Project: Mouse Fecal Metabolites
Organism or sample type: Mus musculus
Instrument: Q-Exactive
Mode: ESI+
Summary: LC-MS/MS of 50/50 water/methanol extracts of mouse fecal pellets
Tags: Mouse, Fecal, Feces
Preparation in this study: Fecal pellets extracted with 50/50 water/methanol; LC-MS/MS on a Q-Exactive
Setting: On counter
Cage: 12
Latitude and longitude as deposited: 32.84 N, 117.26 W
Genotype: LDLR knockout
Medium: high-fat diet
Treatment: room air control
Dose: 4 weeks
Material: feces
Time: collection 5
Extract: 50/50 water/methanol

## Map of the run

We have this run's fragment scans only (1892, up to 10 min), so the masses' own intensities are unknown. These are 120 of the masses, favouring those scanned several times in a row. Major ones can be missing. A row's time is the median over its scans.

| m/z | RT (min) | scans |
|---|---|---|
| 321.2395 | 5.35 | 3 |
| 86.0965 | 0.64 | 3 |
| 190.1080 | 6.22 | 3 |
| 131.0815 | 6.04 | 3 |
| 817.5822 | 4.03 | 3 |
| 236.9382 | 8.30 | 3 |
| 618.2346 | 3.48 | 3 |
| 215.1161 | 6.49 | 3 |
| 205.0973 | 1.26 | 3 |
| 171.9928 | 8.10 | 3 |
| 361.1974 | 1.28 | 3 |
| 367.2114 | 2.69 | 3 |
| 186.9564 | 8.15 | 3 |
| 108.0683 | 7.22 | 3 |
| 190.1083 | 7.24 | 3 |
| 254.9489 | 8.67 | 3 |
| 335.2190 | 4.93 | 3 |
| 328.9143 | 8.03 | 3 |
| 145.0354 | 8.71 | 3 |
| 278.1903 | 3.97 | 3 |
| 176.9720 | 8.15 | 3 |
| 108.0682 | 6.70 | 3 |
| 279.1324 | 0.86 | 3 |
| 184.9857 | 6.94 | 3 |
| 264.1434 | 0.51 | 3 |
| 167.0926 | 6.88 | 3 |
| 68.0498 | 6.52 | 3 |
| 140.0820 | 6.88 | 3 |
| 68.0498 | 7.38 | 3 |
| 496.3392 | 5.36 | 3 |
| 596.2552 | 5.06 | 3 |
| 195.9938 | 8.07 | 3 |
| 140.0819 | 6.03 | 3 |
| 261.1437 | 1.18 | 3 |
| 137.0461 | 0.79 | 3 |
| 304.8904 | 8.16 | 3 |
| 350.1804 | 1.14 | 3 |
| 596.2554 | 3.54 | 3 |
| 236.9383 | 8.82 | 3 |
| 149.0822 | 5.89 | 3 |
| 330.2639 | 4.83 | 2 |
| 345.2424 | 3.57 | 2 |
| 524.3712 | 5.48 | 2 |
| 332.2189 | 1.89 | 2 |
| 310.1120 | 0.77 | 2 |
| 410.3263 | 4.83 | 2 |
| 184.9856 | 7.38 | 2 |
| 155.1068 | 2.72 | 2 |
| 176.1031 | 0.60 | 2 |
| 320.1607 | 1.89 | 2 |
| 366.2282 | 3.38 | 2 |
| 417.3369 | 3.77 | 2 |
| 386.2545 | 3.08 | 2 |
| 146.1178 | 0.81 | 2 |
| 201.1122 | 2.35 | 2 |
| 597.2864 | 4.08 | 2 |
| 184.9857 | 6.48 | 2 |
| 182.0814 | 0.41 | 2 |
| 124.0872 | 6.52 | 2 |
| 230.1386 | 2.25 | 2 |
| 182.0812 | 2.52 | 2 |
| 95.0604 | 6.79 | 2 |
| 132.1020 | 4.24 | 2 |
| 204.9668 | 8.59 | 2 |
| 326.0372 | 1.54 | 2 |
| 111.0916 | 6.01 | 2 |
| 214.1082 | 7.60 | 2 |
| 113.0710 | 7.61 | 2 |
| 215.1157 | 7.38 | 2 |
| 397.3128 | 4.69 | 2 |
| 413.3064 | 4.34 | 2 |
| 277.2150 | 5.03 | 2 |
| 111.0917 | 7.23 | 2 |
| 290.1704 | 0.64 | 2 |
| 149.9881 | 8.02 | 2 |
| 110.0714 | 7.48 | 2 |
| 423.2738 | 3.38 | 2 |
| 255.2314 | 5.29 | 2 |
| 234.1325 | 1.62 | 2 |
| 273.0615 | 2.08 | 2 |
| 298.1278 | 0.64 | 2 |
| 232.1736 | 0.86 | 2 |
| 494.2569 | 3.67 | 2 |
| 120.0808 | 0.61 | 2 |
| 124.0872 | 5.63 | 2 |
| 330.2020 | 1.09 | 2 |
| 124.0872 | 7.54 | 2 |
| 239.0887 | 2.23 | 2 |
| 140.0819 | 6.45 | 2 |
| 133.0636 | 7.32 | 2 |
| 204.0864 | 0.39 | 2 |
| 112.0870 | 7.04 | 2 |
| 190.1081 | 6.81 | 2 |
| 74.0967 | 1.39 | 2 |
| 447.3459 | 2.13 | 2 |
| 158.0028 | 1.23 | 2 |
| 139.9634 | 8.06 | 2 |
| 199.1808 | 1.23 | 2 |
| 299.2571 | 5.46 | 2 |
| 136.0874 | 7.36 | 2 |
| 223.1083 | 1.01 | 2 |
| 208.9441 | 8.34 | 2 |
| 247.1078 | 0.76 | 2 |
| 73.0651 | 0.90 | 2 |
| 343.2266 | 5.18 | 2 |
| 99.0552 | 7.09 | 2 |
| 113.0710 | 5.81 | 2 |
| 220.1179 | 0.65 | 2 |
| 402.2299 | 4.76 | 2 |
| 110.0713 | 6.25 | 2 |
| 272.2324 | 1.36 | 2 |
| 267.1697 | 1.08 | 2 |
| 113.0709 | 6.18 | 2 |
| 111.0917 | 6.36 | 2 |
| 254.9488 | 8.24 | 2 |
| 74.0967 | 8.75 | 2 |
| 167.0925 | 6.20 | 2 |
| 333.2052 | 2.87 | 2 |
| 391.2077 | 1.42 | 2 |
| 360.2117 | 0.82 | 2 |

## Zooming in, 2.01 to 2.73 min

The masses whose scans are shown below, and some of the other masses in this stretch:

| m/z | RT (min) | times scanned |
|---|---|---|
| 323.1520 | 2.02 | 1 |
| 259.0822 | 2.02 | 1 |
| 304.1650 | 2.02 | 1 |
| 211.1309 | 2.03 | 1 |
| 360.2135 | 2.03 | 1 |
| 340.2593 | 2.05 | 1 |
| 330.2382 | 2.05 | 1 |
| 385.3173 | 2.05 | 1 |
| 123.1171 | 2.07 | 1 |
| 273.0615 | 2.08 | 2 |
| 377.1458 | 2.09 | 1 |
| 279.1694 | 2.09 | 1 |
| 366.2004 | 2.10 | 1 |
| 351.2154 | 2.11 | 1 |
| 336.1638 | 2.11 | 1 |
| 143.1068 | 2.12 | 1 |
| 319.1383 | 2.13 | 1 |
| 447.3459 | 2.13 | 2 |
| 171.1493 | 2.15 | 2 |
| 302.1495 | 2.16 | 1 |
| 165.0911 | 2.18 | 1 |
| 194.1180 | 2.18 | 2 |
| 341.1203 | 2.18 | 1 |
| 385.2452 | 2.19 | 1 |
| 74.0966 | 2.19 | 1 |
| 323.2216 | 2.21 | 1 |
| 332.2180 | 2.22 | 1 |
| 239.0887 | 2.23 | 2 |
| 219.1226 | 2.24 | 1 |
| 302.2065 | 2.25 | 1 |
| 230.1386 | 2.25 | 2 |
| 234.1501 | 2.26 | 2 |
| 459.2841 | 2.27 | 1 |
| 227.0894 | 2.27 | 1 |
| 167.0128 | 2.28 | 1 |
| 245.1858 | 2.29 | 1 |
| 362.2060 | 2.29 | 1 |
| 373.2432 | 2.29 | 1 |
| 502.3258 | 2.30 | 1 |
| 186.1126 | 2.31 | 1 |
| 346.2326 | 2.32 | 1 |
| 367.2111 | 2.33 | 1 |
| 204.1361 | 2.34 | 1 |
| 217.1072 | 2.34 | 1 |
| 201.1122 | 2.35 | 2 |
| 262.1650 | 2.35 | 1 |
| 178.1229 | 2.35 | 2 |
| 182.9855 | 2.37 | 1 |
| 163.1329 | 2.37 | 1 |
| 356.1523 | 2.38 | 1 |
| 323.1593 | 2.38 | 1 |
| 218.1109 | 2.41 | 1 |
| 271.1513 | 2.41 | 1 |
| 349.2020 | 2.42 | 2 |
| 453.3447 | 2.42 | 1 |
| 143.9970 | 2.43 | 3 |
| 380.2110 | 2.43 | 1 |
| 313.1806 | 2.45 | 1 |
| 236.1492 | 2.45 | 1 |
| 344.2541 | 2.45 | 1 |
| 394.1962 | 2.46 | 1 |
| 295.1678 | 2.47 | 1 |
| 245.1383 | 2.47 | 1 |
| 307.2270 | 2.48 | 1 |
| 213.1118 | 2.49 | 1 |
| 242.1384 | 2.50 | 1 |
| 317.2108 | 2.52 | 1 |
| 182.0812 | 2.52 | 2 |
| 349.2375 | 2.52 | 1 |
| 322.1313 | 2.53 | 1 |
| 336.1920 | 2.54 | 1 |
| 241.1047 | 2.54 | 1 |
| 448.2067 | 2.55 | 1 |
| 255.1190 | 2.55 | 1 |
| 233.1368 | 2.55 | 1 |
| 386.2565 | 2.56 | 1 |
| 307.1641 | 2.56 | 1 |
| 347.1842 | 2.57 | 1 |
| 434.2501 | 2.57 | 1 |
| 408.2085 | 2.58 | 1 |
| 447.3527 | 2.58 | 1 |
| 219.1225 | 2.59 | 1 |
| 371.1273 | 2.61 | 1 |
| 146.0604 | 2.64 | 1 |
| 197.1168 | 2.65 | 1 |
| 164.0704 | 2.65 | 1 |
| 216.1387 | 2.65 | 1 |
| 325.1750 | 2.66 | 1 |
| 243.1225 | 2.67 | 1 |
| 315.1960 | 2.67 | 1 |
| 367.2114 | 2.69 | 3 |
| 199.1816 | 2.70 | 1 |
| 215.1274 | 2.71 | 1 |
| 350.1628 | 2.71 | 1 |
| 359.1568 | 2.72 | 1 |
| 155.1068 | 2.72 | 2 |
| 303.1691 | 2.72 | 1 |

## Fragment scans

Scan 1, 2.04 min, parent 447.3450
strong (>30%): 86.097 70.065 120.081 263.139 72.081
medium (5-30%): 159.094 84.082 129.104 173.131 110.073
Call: Low-mass fragments fit 120.081 C8H10N+, 86.097 C5H12N+, 84.082 C5H10N+, 72.081 C4H10N+, 70.065 C4H8N+.

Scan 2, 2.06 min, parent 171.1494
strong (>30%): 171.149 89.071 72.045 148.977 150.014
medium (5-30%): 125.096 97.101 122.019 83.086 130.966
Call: Tentatively 3-Cyclohexyl-1,1-dimethylurea, CN(C)C(=O)NC1CCCCC1 (C9H18N2O, [M+H]+).
Possible structures for C9H18N2O [M+H]+ (probability):
3-Cyclohexyl-1,1-dimethylurea, CN(C)C(=O)NC1CCCCC1 (60%)
other (40%)
Annotated peaks:
72.045 = C3H6NO+ (C6H13N lost)
83.086 = C6H11+ (C3H8N2O lost)
89.071 = C3H9N2O+ (C6H10 lost)
97.101 = C7H13+ (C2H6N2O lost)
125.096 = C8H13O+ (CH6N2 lost)
171.149 = C9H19N2O+ (precursor)

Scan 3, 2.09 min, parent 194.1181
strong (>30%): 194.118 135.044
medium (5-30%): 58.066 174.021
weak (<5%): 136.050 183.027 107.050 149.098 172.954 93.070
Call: Ion C11H16NO2+, likely [M+H]+ of C11H15NO2; structure open.
Annotated peaks:
58.066 = C3H8N+ (C8H8O2 lost)
93.070 = C7H9+ (C4H7NO2 lost)
107.050 = C7H7O+ (C4H9NO lost)
135.044 = C8H7O2+ (C3H9N lost)
194.118 = C11H16NO2+ (precursor)

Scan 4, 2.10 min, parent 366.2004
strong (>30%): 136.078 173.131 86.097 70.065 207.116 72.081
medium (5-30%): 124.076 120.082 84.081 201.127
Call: Ion formula C18H28N3O5+; adduct and structure open.
Annotated peaks:
70.065 = C4H8N+
72.081 = C4H10N+
84.081 = C5H10N+
86.097 = C5H12N+
124.076 = C7H10NO+
173.131 = C13H17+ (C5H11N3O5 lost)
201.127 = C14H17O+ (C4H11N3O4 lost)
207.116 = C16H15+

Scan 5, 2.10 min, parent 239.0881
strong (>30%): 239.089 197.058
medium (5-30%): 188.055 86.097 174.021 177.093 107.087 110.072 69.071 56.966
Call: Low-mass fragments fit 107.087 C8H11+, 69.071 C5H9+.

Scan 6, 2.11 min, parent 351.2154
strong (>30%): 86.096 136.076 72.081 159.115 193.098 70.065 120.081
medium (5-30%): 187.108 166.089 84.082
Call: Low-mass fragments fit 120.081 C8H10N+, 86.096 C5H12N+, 84.082 C5H10N+, 72.081 C4H10N+, 70.065 C4H8N+.

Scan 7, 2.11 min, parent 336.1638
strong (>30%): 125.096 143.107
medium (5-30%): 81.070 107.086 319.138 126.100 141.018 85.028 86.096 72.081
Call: Ion C14H26NO8+, likely [M+NH4]+ of C14H22O8; structure open.
Annotated peaks:
81.070 = C6H9+
85.028 = C4H5O2+
107.086 = C8H11+
125.096 = C8H13O+
141.018 = C6H5O4+
143.107 = C8H15O2+ (C6H11NO6 lost)
319.138 = C14H23O8+ (NH3 lost)

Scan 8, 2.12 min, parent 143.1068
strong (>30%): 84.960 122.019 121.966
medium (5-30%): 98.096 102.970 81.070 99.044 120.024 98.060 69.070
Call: Ion C8H15O2+, likely [M+H]+ of C8H14O2; structure open. Some main peaks are unassigned, so the spectrum may be mixed.

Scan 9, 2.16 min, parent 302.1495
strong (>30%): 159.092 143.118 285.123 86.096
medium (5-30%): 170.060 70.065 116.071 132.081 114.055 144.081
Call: [M+H]+ of C16H19N3O3; probably trp-pro, NC(Cc1c[nH]c2ccccc12)C(=O)N1CCCC1C(=O)O or a near isomer. Likely class: Carboxylic acids and derivatives.
Annotated peaks:
70.065 = C4H8N+
86.096 = C5H12N+
114.055 = C5H8NO2+ (C11H12N2O lost)
116.071 = C5H10NO2+ (C11H10N2O lost)
132.081 = C9H10N+ (C7H10N2O3 lost)
143.118 = C7H15N2O+ (C9H5NO2 lost)
144.081 = C10H10N+ (C6H10N2O3 lost)
159.092 = C10H11N2+ (C6H9NO3 lost)
170.060 = C11H8NO+ (C5H12N2O2 lost)
285.123 = C16H17N2O3+ (NH3 lost)

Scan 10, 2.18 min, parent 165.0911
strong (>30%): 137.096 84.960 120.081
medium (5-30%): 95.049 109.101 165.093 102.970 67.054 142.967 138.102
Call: Neutral losses: CO to 137.096. Low-mass fragments fit 120.081 C8H10N+, 109.101 C8H13+, 67.054 C5H7+.

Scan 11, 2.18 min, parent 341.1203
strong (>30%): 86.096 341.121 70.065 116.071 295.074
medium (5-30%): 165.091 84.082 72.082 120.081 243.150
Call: Appears at about the same time as scan 7, and the two masses fit one molecule, C14H22O8, as [M+NH4]+ there and [M+Na]+ here. Without that clue: Low-mass fragments fit 120.081 C8H10N+, 116.071 C5H10NO2+, 86.096 C5H12N+, 84.082 C5H10N+, 72.082 C4H10N+, 70.065 C4H8N+.

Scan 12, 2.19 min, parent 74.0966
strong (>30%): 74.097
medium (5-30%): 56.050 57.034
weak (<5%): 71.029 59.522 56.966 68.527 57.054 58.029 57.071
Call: Ion formula probably C4H12N+.

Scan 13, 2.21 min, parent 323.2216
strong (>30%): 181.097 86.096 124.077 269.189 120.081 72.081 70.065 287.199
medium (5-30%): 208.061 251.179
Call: Neutral losses: 2 H2O to 287.199, 3 H2O to 269.189. Low-mass fragments fit 120.081 C8H10N+, 86.096 C5H12N+, 72.081 C4H10N+, 70.065 C4H8N+.

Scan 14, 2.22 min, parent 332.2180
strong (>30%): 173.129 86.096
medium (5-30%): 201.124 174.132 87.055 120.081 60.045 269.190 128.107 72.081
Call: [M+H]+ of C15H29N3O5; a weak lead is Ser-Ile-Leu, CCC(C)C(NC(=O)C(N)CO)C(=O)NC(CC(C)C)C(=O)O or something close to it. Likely class: Carboxylic acids and derivatives.
Annotated peaks:
60.045 = C2H6NO+
72.081 = C4H10N+
86.096 = C5H12N+
87.055 = C3H7N2O+
120.081 = C8H10N+
128.107 = C7H14NO+
173.129 = C8H17N2O2+ (C7H13NO3 lost)
201.124 = C9H17N2O3+ (C6H13NO2 lost)

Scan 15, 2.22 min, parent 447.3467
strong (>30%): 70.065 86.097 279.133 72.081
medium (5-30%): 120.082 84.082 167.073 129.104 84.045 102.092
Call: Low-mass fragments fit 102.092 C5H12NO+, 86.097 C5H12N+, 84.082 C5H10N+, 84.045 C4H6NO+, 72.081 C4H10N+, 70.065 C4H8N+.

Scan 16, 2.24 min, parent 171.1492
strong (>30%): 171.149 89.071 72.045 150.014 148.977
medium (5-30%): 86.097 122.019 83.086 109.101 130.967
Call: Tentatively 3-Cyclohexyl-1,1-dimethylurea, CN(C)C(=O)NC1CCCCC1 (C9H18N2O, [M+H]+).
Possible structures for C9H18N2O [M+H]+ (probability):
3-Cyclohexyl-1,1-dimethylurea, CN(C)C(=O)NC1CCCCC1 (61%)
other (39%)
Annotated peaks:
72.045 = C3H6NO+ (C6H13N lost)
83.086 = C6H11+ (C3H8N2O lost)
86.097 = C5H12N+ (C4H7NO lost)
89.071 = C3H9N2O+ (C6H10 lost)
109.101 = C8H13+ (CH6N2O lost)
171.149 = C9H19N2O+ (precursor)

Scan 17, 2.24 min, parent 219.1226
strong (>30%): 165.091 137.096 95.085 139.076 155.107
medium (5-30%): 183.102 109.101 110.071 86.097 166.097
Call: Neutral losses: 2 H2O to 183.102, 3 H2O to 165.091, CH2O2 + H2O to 155.107. Low-mass fragments fit 109.101 C8H13+, 95.085 C7H11+, 86.097 C5H12N+. Tentative formulas, best first: C11H15N4O+, score 0.25.

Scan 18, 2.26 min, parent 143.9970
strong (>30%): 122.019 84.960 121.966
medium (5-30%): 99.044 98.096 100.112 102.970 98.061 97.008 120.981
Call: Likely inorganic or metal-containing ion. A better scan would help confirm this.

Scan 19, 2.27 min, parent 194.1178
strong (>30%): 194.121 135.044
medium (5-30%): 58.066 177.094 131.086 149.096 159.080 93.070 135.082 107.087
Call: Neutral losses: H2O + NH3 to 159.080, CH3NO to 149.096, C3H9N to 135.044. Tentative formulas, best first: C11H16NO2+, score 0.85. Top candidate: [M+H]+ of C11H15NO2. If C11H16NO2+: fragment formulas: 159.080 C11H11O+, 149.096 C10H13O+, 135.044 C8H7O2+, 131.086 C10H11+, 107.087 C8H11+, 93.070 C7H9+, 58.066 C3H8N+. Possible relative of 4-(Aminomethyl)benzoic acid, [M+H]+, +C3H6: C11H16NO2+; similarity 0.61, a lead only.

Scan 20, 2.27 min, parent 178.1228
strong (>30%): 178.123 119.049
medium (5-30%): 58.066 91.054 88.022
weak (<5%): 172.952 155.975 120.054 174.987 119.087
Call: Ion C11H16NO+, likely [M+H]+ of C11H15NO; structure open. A better scan would help confirm this.
Annotated peaks:
58.066 = C3H8N+ (C8H8O lost)
91.054 = C7H7+ (C4H9NO lost)
119.049 = C8H7O+ (C3H9N lost)
119.087 = C9H11+ (C2H5NO lost)
178.123 = C11H16NO+ (precursor)

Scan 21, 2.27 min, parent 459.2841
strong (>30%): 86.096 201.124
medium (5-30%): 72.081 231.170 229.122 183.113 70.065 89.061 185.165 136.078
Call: Ion formula probably C21H39N4O7+. A better scan would help confirm this.
Possible structures for C21H38N4O7 [M+H]+ (probability):
CC(C)CC(NC(=O)C(NC(=O)C(N)CCC(=O)O)C(C)C)C(=O)NC(C(=O)O)C(C)C (in silico) (10%)
other (90%)
Annotated peaks:
70.065 = C4H8N+
72.081 = C4H10N+
86.096 = C5H12N+
89.061 = C4H9O2+
183.113 = C9H15N2O2+
185.165 = C10H21N2O+
201.124 = C9H17N2O3+
229.122 = C15H17O2+
231.170 = C11H23N2O3+

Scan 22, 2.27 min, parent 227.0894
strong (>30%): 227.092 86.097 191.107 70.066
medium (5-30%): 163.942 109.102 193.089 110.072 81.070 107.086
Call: Low-mass fragments fit 81.070 C6H9+, 70.066 C4H8N+.

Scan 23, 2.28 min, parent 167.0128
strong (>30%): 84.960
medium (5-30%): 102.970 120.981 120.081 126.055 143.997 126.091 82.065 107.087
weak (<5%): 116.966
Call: Likely calcium adduct ion: CaC5H7N2O2+. A better scan would help confirm this.

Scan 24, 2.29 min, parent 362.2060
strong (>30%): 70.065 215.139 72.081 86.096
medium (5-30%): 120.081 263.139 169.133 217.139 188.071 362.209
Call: Ion C19H28N3O4+, likely [M+H]+ of C19H27N3O4; structure open.
Possible structures for C19H27N3O4 [M+H]+ (probability):
Pro-Phe-Val, CC(C)C(NC(=O)C(Cc1ccccc1)NC(=O)C1CCCN1)C(=O)O (9%)
Phe-Pro-Val, CC(C)C(NC(=O)C1CCCN1C(=O)C(N)Cc1ccccc1)C(=O)O (3%)
other (88%)
Annotated peaks:
70.065 = C4H8N+
72.081 = C4H10N+
86.096 = C5H12N+
120.081 = C8H10N+
169.133 = C9H17N2O+ (C10H11NO3 lost)
188.071 = C11H10NO2+ (C8H18N2O2 lost)
215.139 = C10H19N2O3+ (C9H9NO lost)
263.139 = C14H19N2O3+ (C5H9NO lost)
362.209 = C19H28N3O4+ (precursor)

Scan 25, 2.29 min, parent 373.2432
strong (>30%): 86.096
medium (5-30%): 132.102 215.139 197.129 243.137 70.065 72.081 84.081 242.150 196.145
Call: [M+H]+ of C17H32N4O5; a weak lead is Gln-Leu-Ile, CCC(C)C(NC(=O)C(CC(C)C)NC(=O)C(N)CCC(N)=O)C(=O)O or something close to it. Likely class: Carboxylic acids and derivatives.
Annotated peaks:
70.065 = C4H8N+
72.081 = C4H10N+
84.081 = C5H10N+
86.096 = C5H12N+
132.102 = C6H14NO2+
196.145 = C10H18N3O+ (C7H15NO4 lost)
197.129 = C10H17N2O2+ (C7H16N2O3 lost)
215.139 = C10H19N2O3+ (C7H14N2O2 lost)
242.150 = C11H20N3O3+ (C6H13NO2 lost)

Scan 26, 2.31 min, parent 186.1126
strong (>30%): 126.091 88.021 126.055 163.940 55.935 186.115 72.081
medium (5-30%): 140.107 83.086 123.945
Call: Ion C9H16NO3+, likely [M+H]+ of C9H15NO3; structure open.

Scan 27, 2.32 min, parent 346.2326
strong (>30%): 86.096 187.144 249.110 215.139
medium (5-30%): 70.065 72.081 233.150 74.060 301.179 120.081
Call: [M+H]+ of C16H31N3O5; a weak lead is Thr-Leu-Ile, CCC(C)C(NC(=O)C(CC(C)C)NC(=O)C(N)C(C)O)C(=O)O or something close to it. A better scan would help confirm this.
Annotated peaks:
70.065 = C4H8N+
72.081 = C4H10N+
74.060 = C3H8NO+
86.096 = C5H12N+
120.081 = C8H10N+
187.144 = C9H19N2O2+ (C7H13NO3 lost)
215.139 = C10H19N2O3+ (C6H13NO2 lost)
233.150 = C10H21N2O4+ (C6H11NO lost)

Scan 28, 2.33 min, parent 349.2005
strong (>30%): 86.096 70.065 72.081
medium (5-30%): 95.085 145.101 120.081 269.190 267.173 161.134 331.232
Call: Low-mass fragments fit 145.101 C11H13+, 120.081 C8H10N+, 95.085 C7H11+, 86.096 C5H12N+, 72.081 C4H10N+, 70.065 C4H8N+.

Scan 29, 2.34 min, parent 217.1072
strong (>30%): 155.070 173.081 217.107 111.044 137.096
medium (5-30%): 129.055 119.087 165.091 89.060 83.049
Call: Ion formula probably C10H17O5+. Likely class: Carboxylic acids and derivatives.
Possible structures (probability):
Lactone G (AA-DEG), O=C1CCCCC(=O)OCCOCCO1 as [M+H]+ (12%)
bis(2-hydroxyethyl) hexanedioate, O=C(CCCCC(=O)OCCO)OCCO as [M+H-H2O]+ (4%)
other (84%)
Annotated peaks:
83.049 = C5H7O+ (C5H10O4 lost)
89.060 = C4H9O2+ (C6H8O3 lost)
111.044 = C6H7O2+ (C4H10O3 lost)
129.055 = C6H9O3+ (C4H8O2 lost)
137.096 = C9H13O+ (CH4O4 lost)
155.070 = C8H11O3+ (C2H6O2 lost)
173.081 = C8H13O4+ (C2H4O lost)
217.107 = C10H17O5+ (precursor)

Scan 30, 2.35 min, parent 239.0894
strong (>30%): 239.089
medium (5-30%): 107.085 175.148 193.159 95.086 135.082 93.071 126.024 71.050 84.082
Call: Low-mass fragments fit 107.085 C8H11+, 95.086 C7H11+, 93.071 C7H9+, 84.082 C5H10N+, 71.050 C4H7O+.

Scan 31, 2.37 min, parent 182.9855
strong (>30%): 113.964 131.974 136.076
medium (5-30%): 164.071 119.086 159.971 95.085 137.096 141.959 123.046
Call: Likely iron adduct ion: FeC5H7N2O2+. A better scan would help confirm this.

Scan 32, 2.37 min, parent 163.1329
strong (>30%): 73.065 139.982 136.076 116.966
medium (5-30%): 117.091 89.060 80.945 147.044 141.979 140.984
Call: [M+H]+ of C8H18O3, probably Diethylene glycol diethyl ether, CCOCCOCCOCC. Some main peaks are unassigned, so the spectrum may be mixed.

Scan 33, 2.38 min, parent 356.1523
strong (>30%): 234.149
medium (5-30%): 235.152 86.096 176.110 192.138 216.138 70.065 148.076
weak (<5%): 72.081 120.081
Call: Tentative formulas, best first: C17H26NO5S+, score 0.59. Top candidate: [M+H]+ of C17H25NO5S. If C17H26NO5S+: assigned ions: 234.149 C14H20NO2+, 216.138 C14H18NO+, 192.138 C12H18NO+, 176.110 C8H18NOS+, 148.076 C9H10NO+, 86.096 C5H12N+, 72.081 C4H10N+, 70.065 C4H8N+.

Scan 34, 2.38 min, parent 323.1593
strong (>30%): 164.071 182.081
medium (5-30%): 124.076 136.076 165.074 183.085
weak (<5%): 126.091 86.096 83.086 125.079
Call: Ion formula probably C16H23N2O5+.
Annotated peaks:
124.076 = C7H10NO+ (C9H13NO4 lost)
136.076 = C8H10NO+ (C8H13NO4 lost)
164.071 = C9H10NO2+ (C7H13NO3 lost)
182.081 = C9H12NO3+ (C7H11NO2 lost)

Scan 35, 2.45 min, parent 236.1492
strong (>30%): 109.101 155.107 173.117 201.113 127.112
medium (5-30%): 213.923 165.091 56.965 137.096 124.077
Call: Ion C10H22NO5+, likely [M+NH4]+ of C10H18O5; structure open.
Annotated peaks:
109.101 = C8H13+
127.112 = C8H15O+ (C2H7NO4 lost)
137.096 = C9H13O+
155.107 = C9H15O2+
165.091 = C10H13O2+
173.117 = C9H17O3+ (CH5NO2 lost)
201.113 = C10H17O4+ (H2O + NH3 lost)

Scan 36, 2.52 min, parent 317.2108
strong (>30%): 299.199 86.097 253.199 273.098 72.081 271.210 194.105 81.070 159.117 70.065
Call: Neutral losses: H2O to 299.199. Low-mass fragments fit 159.117 C12H15+, 86.097 C5H12N+, 81.070 C6H9+, 72.081 C4H10N+, 70.065 C4H8N+.

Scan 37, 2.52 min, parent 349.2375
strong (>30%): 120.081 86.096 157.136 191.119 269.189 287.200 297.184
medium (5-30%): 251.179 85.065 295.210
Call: Low-mass fragments fit 120.081 C8H10N+, 86.096 C5H12N+.

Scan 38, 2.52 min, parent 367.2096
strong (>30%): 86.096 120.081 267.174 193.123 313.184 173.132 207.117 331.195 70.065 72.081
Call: Low-mass fragments fit 120.081 C8H10N+, 86.096 C5H12N+, 72.081 C4H10N+, 70.065 C4H8N+.

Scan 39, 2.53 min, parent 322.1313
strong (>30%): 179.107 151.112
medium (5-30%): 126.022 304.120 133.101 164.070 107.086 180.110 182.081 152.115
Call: Ion formula probably C13H24NO6S+.
Annotated peaks:
107.086 = C8H11+
126.022 = C2H8NO3S+ (C11H16O3 lost)
133.101 = C10H13+
151.112 = C10H15O+ (C3H9NO5S lost)
164.070 = C9H10NO2+
179.107 = C11H15O2+
182.081 = C9H12NO3+
304.120 = C13H22NO5S+ (H2O lost)

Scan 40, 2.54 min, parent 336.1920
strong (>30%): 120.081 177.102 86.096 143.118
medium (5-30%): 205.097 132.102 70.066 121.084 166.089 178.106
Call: [M+H]+ of C17H25N3O4; a weak lead is Gly-Leu-Phe, CC(C)CC(NC(=O)CN)C(=O)NC(Cc1ccccc1)C(=O)O or something close to it.
Possible structures for C17H25N3O4 [M+H]+ (probability):
Gly-Leu-Phe, CC(C)CC(NC(=O)CN)C(=O)NC(Cc1ccccc1)C(=O)O (29%)
Gly-Phe-Leu, CC(C)CC(NC(=O)C(Cc1ccccc1)NC(=O)CN)C(=O)O (5%)
Gly-Phe-Ile, CCC(C)C(NC(=O)C(Cc1ccccc1)NC(=O)CN)C(=O)O (5%)
Gly-Ile-Phe, CCC(C)C(NC(=O)CN)C(=O)NC(Cc1ccccc1)C(=O)O (5%)
other (56%)
Annotated peaks:
70.066 = C4H8N+
86.096 = C5H12N+
120.081 = C8H10N+
132.102 = C6H14NO2+
143.118 = C7H15N2O+ (C10H11NO3 lost)
177.102 = C10H13N2O+ (C7H13NO3 lost)
205.097 = C11H13N2O2+ (C6H13NO2 lost)

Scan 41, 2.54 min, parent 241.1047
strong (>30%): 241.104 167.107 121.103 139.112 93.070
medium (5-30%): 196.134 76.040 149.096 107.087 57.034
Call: Ion formula probably C10H18NaO5+.
Annotated peaks:
57.034 = C3H5O+ (C7H13NaO4 lost)
93.070 = C7H9+
107.087 = C8H11+
139.112 = C9H15O+ (CH3NaO4 lost)
149.096 = C10H13O+
167.107 = C10H15O2+
241.104 = C10H18NaO5+ (precursor)

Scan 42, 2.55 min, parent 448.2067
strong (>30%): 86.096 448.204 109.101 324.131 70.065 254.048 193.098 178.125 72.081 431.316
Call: Low-mass fragments fit 109.101 C8H13+, 86.096 C5H12N+, 72.081 C4H10N+, 70.065 C4H8N+.

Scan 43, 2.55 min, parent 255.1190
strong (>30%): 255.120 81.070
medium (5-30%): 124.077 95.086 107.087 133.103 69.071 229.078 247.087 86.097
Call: Low-mass fragments fit 133.103 C10H13+, 107.087 C8H11+, 95.086 C7H11+, 81.070 C6H9+, 69.071 C5H9+.

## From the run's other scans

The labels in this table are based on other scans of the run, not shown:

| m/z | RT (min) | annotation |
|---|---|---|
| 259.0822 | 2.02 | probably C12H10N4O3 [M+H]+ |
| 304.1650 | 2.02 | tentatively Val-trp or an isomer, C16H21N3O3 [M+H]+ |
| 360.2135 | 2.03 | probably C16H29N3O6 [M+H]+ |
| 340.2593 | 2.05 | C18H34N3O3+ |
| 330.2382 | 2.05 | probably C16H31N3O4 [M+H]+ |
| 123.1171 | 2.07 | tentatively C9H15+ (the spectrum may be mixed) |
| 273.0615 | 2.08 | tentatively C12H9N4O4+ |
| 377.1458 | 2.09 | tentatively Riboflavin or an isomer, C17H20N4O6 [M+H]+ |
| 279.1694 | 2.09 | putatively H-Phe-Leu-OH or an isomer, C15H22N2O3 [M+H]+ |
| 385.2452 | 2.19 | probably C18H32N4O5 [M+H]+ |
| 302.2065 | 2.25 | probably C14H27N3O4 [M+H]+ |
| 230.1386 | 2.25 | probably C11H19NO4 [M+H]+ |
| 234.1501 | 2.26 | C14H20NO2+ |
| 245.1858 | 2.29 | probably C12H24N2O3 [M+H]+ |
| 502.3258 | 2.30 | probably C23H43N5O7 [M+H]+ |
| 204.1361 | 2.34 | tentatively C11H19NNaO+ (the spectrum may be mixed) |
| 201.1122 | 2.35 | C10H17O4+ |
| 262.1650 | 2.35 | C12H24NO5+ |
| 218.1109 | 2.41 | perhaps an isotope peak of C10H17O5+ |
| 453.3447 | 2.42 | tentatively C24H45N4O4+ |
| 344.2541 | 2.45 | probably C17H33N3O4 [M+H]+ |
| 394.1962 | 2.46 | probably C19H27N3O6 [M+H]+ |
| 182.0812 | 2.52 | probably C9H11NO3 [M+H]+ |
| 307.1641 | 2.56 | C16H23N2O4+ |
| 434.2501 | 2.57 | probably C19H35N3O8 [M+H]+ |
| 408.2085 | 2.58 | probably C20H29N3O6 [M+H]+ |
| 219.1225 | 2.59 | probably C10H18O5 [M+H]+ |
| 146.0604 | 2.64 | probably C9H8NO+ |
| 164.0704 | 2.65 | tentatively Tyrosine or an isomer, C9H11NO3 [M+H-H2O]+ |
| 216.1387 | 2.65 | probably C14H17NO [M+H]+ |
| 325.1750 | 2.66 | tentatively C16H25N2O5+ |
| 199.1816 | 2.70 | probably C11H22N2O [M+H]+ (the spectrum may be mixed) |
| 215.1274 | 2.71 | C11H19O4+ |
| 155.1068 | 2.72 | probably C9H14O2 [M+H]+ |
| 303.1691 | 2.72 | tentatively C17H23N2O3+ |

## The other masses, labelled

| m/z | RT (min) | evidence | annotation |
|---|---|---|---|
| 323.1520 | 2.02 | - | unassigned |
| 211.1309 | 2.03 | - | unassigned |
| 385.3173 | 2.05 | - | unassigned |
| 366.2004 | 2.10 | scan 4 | C18H28N3O5+ |
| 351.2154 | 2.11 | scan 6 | unassigned |
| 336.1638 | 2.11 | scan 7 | probably C14H22O8 [M+NH4]+ |
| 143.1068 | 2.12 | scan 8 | probably C8H14O2 [M+H]+ (the spectrum may be mixed) |
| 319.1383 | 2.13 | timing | probably [M+H]+ of the molecule that gives 336.1638 (C14H22O8) |
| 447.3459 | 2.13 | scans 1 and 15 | unassigned |
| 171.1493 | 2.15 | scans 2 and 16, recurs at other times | tentatively 3-Cyclohexyl-1,1-dimethylurea, C9H18N2O [M+H]+ (perhaps background, or a peak's tail) |
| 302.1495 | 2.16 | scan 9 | likely trp-pro or an isomer, C16H19N3O3 [M+H]+ |
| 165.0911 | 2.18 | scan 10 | unassigned |
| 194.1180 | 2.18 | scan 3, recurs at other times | probably C11H15NO2 [M+H]+ (perhaps background, or a peak's tail) |
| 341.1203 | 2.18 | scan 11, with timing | probably [M+Na]+ of the molecule that gives 336.1638 (C14H22O8) |
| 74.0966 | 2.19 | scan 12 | tentatively C4H12N+ |
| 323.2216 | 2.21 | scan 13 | unassigned |
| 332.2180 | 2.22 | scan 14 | tentatively Ser-Ile-Leu or an isomer, C15H29N3O5 [M+H]+ |
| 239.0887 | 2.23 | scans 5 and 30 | unassigned |
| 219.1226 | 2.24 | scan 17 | unassigned |
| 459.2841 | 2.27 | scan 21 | tentatively C21H39N4O7+ |
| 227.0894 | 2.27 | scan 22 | unassigned |
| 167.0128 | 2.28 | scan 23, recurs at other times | probably a calcium adduct ion (perhaps background, or a peak's tail) |
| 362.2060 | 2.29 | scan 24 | probably C19H27N3O4 [M+H]+ |
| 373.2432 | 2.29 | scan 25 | tentatively Gln-Leu-Ile or an isomer, C17H32N4O5 [M+H]+ |
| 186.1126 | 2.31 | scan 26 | probably C9H15NO3 [M+H]+ |
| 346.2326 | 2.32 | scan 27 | tentatively Thr-Leu-Ile or an isomer, C16H31N3O5 [M+H]+ |
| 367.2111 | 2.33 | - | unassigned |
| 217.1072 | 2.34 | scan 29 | tentatively C10H17O5+ |
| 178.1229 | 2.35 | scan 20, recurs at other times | probably C11H15NO [M+H]+ (perhaps background, or a peak's tail) |
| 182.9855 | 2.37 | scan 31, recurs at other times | probably an iron adduct ion (perhaps background, or a peak's tail) |
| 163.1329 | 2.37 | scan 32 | likely Diethylene glycol diethyl ether, C8H18O3 [M+H]+ (the spectrum may be mixed), usually a lab contaminant |
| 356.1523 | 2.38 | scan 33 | unassigned |
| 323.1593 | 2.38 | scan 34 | tentatively C16H23N2O5+ |
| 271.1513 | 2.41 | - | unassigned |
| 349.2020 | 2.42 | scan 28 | unassigned |
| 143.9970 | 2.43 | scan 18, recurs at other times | probably an inorganic or metal-containing ion (perhaps background, or a peak's tail) |
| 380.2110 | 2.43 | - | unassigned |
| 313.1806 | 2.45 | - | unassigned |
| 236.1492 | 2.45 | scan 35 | probably C10H18O5 [M+NH4]+ |
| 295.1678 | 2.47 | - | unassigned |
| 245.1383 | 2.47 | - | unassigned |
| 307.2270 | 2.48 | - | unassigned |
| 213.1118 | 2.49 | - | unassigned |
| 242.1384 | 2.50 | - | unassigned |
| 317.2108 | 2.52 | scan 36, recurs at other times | unassigned (perhaps background, or a peak's tail) |
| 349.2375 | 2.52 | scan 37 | unassigned |
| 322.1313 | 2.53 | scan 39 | tentatively C13H24NO6S+ |
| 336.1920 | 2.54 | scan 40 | tentatively Gly-Leu-Phe or an isomer, C17H25N3O4 [M+H]+ |
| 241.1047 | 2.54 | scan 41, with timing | probably [M+Na]+ of the molecule that gives 219.1225 (C10H18O5) |
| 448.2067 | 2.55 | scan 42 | unassigned |
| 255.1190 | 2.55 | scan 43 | unassigned |
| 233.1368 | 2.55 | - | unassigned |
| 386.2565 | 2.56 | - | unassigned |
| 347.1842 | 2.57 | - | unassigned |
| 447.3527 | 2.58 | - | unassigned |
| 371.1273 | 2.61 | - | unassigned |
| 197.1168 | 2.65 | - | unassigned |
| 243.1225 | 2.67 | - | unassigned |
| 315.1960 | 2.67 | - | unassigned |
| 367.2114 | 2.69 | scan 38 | unassigned |
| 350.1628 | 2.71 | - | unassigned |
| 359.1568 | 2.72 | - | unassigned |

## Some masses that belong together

- At 2.11 min, 3 masses probably come from one molecule, C14H22O8: 336.1638 [M+NH4]+, 319.1383 [M+H]+ and 341.1203 [M+Na]+.
- At 2.59 min, 2 masses probably come from one molecule, C10H18O5: 219.1225 [M+H]+ and 241.1047 [M+Na]+.